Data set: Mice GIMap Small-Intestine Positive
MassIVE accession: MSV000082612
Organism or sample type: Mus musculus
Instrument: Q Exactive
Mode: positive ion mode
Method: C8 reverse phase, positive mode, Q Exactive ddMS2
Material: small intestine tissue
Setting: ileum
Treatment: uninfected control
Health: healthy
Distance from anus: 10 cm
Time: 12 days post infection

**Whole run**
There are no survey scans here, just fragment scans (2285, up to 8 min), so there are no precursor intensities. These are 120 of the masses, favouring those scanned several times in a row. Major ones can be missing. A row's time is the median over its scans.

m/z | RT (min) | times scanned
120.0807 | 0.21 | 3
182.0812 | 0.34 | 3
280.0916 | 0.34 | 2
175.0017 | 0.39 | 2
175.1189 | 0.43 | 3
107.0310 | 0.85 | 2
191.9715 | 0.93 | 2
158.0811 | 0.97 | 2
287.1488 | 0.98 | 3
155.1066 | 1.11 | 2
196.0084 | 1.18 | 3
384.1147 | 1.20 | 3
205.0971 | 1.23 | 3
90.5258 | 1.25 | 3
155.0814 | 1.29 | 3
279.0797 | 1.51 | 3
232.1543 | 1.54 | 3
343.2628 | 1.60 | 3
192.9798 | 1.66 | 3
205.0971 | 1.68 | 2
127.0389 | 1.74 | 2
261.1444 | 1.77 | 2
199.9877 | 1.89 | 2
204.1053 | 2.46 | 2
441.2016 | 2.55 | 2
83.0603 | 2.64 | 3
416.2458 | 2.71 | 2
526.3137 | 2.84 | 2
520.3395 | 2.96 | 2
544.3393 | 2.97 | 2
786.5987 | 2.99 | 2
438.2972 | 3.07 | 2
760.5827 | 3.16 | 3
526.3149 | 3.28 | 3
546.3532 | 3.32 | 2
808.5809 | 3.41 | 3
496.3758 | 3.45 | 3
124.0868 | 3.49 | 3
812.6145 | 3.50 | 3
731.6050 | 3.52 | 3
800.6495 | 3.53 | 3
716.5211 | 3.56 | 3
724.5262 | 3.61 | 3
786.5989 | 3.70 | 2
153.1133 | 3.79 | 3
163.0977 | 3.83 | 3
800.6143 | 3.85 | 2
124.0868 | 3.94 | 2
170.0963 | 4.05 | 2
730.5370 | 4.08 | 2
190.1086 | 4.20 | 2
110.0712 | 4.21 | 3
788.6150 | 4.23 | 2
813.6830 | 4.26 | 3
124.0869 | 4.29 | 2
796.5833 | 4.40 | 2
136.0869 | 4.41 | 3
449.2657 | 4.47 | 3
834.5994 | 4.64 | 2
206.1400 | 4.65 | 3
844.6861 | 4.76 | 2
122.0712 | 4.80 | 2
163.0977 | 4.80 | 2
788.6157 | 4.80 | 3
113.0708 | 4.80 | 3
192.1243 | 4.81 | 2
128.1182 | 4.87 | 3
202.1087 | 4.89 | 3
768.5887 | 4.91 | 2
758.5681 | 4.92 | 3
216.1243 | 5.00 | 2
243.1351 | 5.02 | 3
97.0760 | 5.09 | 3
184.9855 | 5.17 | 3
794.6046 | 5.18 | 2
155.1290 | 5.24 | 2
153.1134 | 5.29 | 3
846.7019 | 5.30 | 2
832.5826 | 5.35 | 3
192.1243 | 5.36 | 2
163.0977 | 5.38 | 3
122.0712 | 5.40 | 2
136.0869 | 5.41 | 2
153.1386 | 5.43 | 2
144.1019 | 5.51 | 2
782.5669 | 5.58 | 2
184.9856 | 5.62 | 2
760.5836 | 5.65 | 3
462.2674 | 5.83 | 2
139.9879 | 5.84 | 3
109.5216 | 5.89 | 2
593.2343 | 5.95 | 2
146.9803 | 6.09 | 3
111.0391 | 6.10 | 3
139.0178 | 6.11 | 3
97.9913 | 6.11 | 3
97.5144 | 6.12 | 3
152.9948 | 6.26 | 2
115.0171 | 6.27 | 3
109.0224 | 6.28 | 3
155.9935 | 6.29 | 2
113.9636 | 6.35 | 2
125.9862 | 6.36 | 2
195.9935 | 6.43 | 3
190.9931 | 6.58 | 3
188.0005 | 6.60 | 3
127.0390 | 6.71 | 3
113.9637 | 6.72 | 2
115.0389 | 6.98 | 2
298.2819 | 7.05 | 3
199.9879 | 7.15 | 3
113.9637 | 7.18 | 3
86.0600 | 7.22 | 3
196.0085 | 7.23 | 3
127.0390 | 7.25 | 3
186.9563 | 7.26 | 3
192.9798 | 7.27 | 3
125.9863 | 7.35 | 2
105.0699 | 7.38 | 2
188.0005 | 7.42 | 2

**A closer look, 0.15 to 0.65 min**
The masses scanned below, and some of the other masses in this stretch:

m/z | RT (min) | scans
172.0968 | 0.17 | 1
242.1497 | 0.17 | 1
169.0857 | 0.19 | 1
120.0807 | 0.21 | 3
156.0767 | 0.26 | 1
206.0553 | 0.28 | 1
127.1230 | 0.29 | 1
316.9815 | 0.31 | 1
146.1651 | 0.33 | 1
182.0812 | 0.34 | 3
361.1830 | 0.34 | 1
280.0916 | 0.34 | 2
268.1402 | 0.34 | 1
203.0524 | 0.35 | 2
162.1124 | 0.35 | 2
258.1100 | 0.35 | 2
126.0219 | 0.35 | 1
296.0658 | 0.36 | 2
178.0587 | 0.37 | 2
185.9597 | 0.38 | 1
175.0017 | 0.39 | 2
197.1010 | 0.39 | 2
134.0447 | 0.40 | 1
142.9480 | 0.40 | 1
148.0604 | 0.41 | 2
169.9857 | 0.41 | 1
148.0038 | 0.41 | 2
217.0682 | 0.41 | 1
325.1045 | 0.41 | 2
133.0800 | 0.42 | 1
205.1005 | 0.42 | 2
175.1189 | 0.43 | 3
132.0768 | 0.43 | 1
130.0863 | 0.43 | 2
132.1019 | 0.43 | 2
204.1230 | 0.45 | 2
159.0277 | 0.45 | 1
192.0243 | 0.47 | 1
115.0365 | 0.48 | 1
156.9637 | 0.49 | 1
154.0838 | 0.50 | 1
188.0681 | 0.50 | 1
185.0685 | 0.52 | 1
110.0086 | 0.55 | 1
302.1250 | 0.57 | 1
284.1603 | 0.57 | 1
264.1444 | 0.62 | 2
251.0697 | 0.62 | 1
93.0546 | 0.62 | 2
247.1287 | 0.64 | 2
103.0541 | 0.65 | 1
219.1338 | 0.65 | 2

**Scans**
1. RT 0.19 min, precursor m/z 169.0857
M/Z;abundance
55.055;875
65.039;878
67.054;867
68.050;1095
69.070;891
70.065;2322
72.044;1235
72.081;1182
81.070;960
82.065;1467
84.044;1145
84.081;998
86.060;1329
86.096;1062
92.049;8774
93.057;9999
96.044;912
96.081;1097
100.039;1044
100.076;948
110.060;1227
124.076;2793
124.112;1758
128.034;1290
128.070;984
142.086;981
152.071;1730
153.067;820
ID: Small ions: 128.070 C6H10NO2+, 124.076 C7H10NO+, 110.060 C6H8NO+, 100.076 C5H10NO+, 100.039 C4H6NO2+, 96.081 C6H10N+, 96.044 C5H6NO+, 92.049 C6H6N+, 81.070 C6H9+, 69.070 C5H9+, 67.054 C5H7+, 65.039 C5H5+, 55.055 C4H7+. No confident formula. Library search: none.

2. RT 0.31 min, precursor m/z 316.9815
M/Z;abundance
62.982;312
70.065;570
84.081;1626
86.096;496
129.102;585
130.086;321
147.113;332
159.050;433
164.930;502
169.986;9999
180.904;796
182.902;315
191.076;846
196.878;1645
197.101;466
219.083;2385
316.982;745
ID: Likely inorganic or metal-containing ion. A better scan would help confirm this.

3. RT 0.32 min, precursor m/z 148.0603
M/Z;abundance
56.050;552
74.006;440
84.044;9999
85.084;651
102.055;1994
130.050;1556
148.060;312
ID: [M+H]+, C5H9NO4, NC(CCC(=O)O)C(=O)O, glutamic acid [level 2]. (Organic acids and derivatives / Carboxylic acids and derivatives).
Annotated peaks:
m/z 56.050 C3H6N+ (C2H4O4 lost)
m/z 84.044 C4H6NO+ (CH2O2 + H2O lost)
m/z 102.055 C4H8NO2+ (CH2O2 lost)
m/z 130.050 C5H8NO3+ (H2O lost)
m/z 148.060 precursor

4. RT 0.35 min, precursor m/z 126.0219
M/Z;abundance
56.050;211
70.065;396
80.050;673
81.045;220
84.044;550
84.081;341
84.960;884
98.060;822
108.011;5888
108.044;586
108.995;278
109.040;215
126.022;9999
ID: Taurine, NCCS(=O)(=O)O; C2H7NO3S, [M+H]+. No standard was run. Class: Organic sulfonic acids and derivatives.
Ranked candidates for C2H7NO3S [M+H]+:
0.97 Taurine, NCCS(=O)(=O)O
0.03 something else
Annotated peaks:
m/z 108.011 C2H6NO2S+ (H2O lost)
m/z 108.995 C2H5O3S+ (NH3 lost)
m/z 126.022 precursor

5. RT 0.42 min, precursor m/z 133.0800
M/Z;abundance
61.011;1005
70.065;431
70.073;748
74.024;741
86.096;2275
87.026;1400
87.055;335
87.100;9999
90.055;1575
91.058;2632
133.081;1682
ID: The ion is C4H10N3O2+. The selected precursor is its M+1 isotope peak.

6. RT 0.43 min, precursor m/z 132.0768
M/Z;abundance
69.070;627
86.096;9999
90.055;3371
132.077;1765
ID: The ion is C4H10N3O2+. Some main peaks are unassigned, so the spectrum may be mixed.

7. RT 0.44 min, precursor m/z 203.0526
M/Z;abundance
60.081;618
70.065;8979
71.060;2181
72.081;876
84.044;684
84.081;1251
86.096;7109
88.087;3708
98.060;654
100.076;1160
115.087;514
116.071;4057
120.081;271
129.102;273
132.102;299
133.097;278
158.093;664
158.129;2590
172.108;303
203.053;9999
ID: Small ions: 98.060 C5H8NO+, 84.044 C4H6NO+, 71.060 C3H7N2+. No confident formula. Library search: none.

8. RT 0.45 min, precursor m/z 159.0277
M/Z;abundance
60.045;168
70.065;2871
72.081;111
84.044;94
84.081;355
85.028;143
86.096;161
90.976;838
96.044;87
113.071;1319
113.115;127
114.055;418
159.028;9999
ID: Ion formula probably C5H4N4NaO+. Possibly formed in the source.

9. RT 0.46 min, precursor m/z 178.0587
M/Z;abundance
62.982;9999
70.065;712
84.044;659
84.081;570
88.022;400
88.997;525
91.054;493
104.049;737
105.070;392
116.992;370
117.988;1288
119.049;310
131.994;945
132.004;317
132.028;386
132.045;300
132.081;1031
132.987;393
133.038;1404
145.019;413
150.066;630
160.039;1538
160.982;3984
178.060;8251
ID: Neutral losses: CH3NO to 133.038. Small ions: 84.044 C4H6NO+, 70.065 C4H8N+. No confident formula. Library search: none.

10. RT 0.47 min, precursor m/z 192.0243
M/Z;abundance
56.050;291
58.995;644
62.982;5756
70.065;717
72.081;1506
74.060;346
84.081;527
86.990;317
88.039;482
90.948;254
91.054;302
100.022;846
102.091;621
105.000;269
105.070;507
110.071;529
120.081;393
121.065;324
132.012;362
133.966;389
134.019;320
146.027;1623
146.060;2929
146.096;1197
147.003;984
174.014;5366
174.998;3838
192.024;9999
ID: Comes out with scan 3, and the two masses fit one molecule, C5H9NO4, as [M+H]+ there and [M+2Na-H]+ here. Without that clue: Neutral losses: NH3 to 174.998, H2O to 174.014, CH3NO to 147.003, C5H7NO3 to 62.982. No confident formula. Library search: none.

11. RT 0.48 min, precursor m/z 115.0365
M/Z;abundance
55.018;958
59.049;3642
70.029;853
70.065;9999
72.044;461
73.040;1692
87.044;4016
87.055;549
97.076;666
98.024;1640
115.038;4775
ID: Small ions: 73.040 C2H5N2O+, 70.029 C3H4NO+, 59.049 C3H7O+. No confident formula. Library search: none.

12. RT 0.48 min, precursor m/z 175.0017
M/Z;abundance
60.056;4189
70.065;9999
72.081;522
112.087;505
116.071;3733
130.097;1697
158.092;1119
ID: No confident formula. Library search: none.

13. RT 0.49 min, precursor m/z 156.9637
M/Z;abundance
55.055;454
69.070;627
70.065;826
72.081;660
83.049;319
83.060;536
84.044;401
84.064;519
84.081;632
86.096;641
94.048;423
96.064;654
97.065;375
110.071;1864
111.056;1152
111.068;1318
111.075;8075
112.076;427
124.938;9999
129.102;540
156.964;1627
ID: Neutral losses: CH4O to 124.938. No confident formula. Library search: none.

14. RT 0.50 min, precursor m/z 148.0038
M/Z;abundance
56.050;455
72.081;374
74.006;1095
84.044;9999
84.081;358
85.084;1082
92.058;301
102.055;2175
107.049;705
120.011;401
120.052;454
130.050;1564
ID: Appears at about the same time as scan 4, and the two masses fit one molecule, C2H7NO3S, as [M+H]+ there and [M+Na]+ here. So this ion is probably C2H7NNaO3S+.

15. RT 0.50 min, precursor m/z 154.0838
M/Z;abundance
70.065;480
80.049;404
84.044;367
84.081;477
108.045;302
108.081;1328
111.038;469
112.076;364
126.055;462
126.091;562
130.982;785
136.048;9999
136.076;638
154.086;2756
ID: The ion is C6H13NNaO2+. This ion alone may not settle the call.

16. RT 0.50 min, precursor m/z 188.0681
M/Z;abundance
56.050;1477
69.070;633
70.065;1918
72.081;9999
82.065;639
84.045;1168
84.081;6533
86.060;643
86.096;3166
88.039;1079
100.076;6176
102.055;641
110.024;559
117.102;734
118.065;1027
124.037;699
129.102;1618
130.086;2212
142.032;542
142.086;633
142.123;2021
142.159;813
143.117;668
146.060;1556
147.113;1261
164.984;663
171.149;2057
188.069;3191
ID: Ion formula probably C9H11NNaO2+. This ion alone may not settle the call.

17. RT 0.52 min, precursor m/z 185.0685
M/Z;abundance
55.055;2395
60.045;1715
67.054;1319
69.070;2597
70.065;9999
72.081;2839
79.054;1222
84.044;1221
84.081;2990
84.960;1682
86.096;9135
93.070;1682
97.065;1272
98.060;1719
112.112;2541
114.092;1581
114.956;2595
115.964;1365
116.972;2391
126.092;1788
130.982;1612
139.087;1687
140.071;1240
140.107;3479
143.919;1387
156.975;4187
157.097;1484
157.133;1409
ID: Ion formula probably C6H14KN2O2+. This ion alone may not settle the call.
Annotated peaks:
m/z 55.055 C4H7+ (C2H7KN2O2 lost)
m/z 60.045 C2H6NO+ (C4H8KNO lost)
m/z 67.054 C5H7+
m/z 69.070 C5H9+ (CH5KN2O2 lost)
m/z 70.065 C4H8N+ (C2H6KNO2 lost)
m/z 72.081 C4H10N+ (C2H4KNO2 lost)
m/z 79.054 C6H7+
m/z 84.044 C4H6NO+
m/z 84.081 C5H10N+ (CH4KNO2 lost)
m/z 86.096 C5H12N+ (CH2KNO2 lost)
m/z 97.065 C6H9O+
m/z 98.060 C5H8NO+
m/z 114.092 C6H12NO+ (H2KNO lost)

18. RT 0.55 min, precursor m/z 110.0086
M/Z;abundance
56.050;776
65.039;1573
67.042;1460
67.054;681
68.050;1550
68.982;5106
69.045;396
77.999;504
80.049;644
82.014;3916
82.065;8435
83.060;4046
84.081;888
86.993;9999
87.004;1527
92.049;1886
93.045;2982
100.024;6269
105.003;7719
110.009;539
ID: Reads as magnesium adduct ion (MgC3H4NO2+).

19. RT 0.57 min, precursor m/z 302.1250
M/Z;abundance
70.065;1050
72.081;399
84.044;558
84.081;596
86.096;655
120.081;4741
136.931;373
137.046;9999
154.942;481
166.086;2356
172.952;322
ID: Small ions: 137.046 C5H5N4O+, 120.081 C8H10N+, 86.096 C5H12N+, 84.081 C5H10N+, 84.044 C4H6NO+, 70.065 C4H8N+. Formula candidates: C14H16N5O3+, score 0.27. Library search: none.

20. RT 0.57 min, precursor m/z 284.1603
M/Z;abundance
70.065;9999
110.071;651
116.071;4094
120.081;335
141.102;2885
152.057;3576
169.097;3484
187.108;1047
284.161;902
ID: Tentatively Pro-Ala-Pro, CC(NC(=O)C1CCCN1)C(=O)N1CCCC1C(=O)O or a related isomer (C13H21N3O4, [M+H]+). Class: Polypeptides.
Annotated peaks:
m/z 70.065 C4H8N+
m/z 110.071 C5H8N3+ (C8H14O4 lost)
m/z 116.071 C5H10NO2+ (C8H12N2O2 lost)
m/z 141.102 C7H13N2O+ (C6H9NO3 lost)
m/z 169.097 C8H13N2O2+ (C5H9NO2 lost)
m/z 187.108 C8H15N2O3+ (C5H7NO lost)
m/z 284.161 precursor

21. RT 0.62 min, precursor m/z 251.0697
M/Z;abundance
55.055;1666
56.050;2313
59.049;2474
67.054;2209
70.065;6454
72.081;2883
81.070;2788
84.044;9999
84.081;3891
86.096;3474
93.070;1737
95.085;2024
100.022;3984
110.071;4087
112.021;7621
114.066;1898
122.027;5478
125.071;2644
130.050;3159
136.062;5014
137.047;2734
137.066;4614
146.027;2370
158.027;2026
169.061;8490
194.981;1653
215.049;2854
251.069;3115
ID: Neutral losses: 2 H2O to 215.049, C5H7NO3 to 122.027. Formula candidates: C8H15N2O5S+, score 0.90. If right, neutral C8H14N2O5S, [M+H]+. Under C8H15N2O5S+: fragments: 215.049 C8H11N2O3S+, 169.061 C7H9N2O3+, 158.027 C6H8NO2S+, 146.027 C5H8NO2S+, 130.050 C5H8NO3+, 125.071 C6H9N2O+, 122.027 C3H8NO2S+, 112.021 C5H6NS+, 100.022 C4H6NS+, 95.085 C7H11+, 93.070 C7H9+, 86.096 C5H12N+, 84.081 C5H10N+, 84.044 C4H6NO+, 81.070 C6H9+, 72.081 C4H10N+, 70.065 C4H8N+, 67.054 C5H7+, 59.049 C3H7O+, 56.050 C3H6N+, 55.055 C4H7+. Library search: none.

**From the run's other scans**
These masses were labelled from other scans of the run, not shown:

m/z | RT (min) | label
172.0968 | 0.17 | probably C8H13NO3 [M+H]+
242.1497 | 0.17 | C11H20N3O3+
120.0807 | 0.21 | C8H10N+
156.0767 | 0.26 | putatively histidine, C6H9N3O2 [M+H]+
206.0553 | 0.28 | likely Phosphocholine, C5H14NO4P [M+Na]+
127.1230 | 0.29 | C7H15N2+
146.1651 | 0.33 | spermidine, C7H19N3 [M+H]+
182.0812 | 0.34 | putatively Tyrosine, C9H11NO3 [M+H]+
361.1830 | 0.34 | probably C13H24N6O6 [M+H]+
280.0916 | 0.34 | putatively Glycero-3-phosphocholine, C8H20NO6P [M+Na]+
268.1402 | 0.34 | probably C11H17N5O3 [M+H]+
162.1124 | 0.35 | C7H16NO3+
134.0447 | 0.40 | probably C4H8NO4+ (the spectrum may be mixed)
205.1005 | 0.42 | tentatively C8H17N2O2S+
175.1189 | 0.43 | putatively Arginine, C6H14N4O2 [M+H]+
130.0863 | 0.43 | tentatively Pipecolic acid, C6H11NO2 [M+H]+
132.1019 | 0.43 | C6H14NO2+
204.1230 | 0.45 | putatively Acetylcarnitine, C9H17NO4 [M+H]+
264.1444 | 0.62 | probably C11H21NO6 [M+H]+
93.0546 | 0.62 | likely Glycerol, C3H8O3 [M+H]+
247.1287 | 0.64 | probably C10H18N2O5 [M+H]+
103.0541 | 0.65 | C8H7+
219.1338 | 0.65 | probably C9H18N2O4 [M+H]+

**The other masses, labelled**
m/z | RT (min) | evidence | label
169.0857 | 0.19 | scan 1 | not assigned
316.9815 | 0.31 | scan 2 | probably an inorganic or metal-containing ion
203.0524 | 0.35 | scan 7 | not assigned
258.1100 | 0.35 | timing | probably [M+H]+ of the molecule that gives 280.0916 (putatively Glycero-3-phosphocholine)
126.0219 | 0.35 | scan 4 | Taurine, C2H7NO3S [M+H]+
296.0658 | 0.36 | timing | probably [M+K]+ of the molecule that gives 280.0916 (putatively Glycero-3-phosphocholine)
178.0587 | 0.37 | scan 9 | not assigned
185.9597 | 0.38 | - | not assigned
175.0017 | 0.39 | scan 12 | not assigned
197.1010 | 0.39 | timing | probably [M+Na]+ of the molecule that gives 175.1189 (putatively Arginine)
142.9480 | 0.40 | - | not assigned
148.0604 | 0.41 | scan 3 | putatively glutamic acid, C5H9NO4 [M+H]+
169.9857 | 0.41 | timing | probably [M+2Na-H]+ of the molecule that gives 126.0219 (Taurine)
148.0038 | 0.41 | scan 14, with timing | probably [M+Na]+ of the molecule that gives 126.0219 (Taurine)
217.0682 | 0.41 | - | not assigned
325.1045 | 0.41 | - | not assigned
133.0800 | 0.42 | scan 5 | perhaps an isotope peak of C4H10N3O2+
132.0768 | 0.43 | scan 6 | probably C4H10N3O2+ (the spectrum may be mixed)
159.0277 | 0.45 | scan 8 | tentatively C5H4N4NaO+
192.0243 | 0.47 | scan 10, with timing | probably [M+2Na-H]+ of the molecule that gives 148.0604 (putatively glutamic acid)
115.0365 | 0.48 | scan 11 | not assigned
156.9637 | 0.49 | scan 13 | not assigned
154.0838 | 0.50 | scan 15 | probably C6H13NNaO2+
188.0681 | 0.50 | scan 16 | tentatively C9H11NNaO2+
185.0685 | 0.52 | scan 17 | tentatively C6H14KN2O2+
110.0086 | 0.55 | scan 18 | probably a magnesium adduct ion
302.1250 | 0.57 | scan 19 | not assigned
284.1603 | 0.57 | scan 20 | tentatively Pro-Ala-Pro or an isomer, C13H21N3O4 [M+H]+
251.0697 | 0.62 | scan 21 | not assigned

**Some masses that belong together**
- At 0.34 min, 3 masses probably come from one molecule, putatively Glycero-3-phosphocholine (C8H20NO6P): 280.0916 [M+Na]+, 258.1100 [M+H]+ and 296.0658 [M+K]+.
- At 0.35 min, 3 masses probably come from one molecule, Taurine (C2H7NO3S): 126.0219 [M+H]+, 148.0038 [M+Na]+ and 169.9857 [M+2Na-H]+.
- At 0.41 min, 2 masses probably come from one molecule, putatively glutamic acid (C5H9NO4): 148.0604 [M+H]+ and 192.0243 [M+2Na-H]+.
- At 0.43 min, 2 masses probably come from one molecule, putatively Arginine (C6H14N4O2): 175.1189 [M+H]+ and 197.1010 [M+Na]+.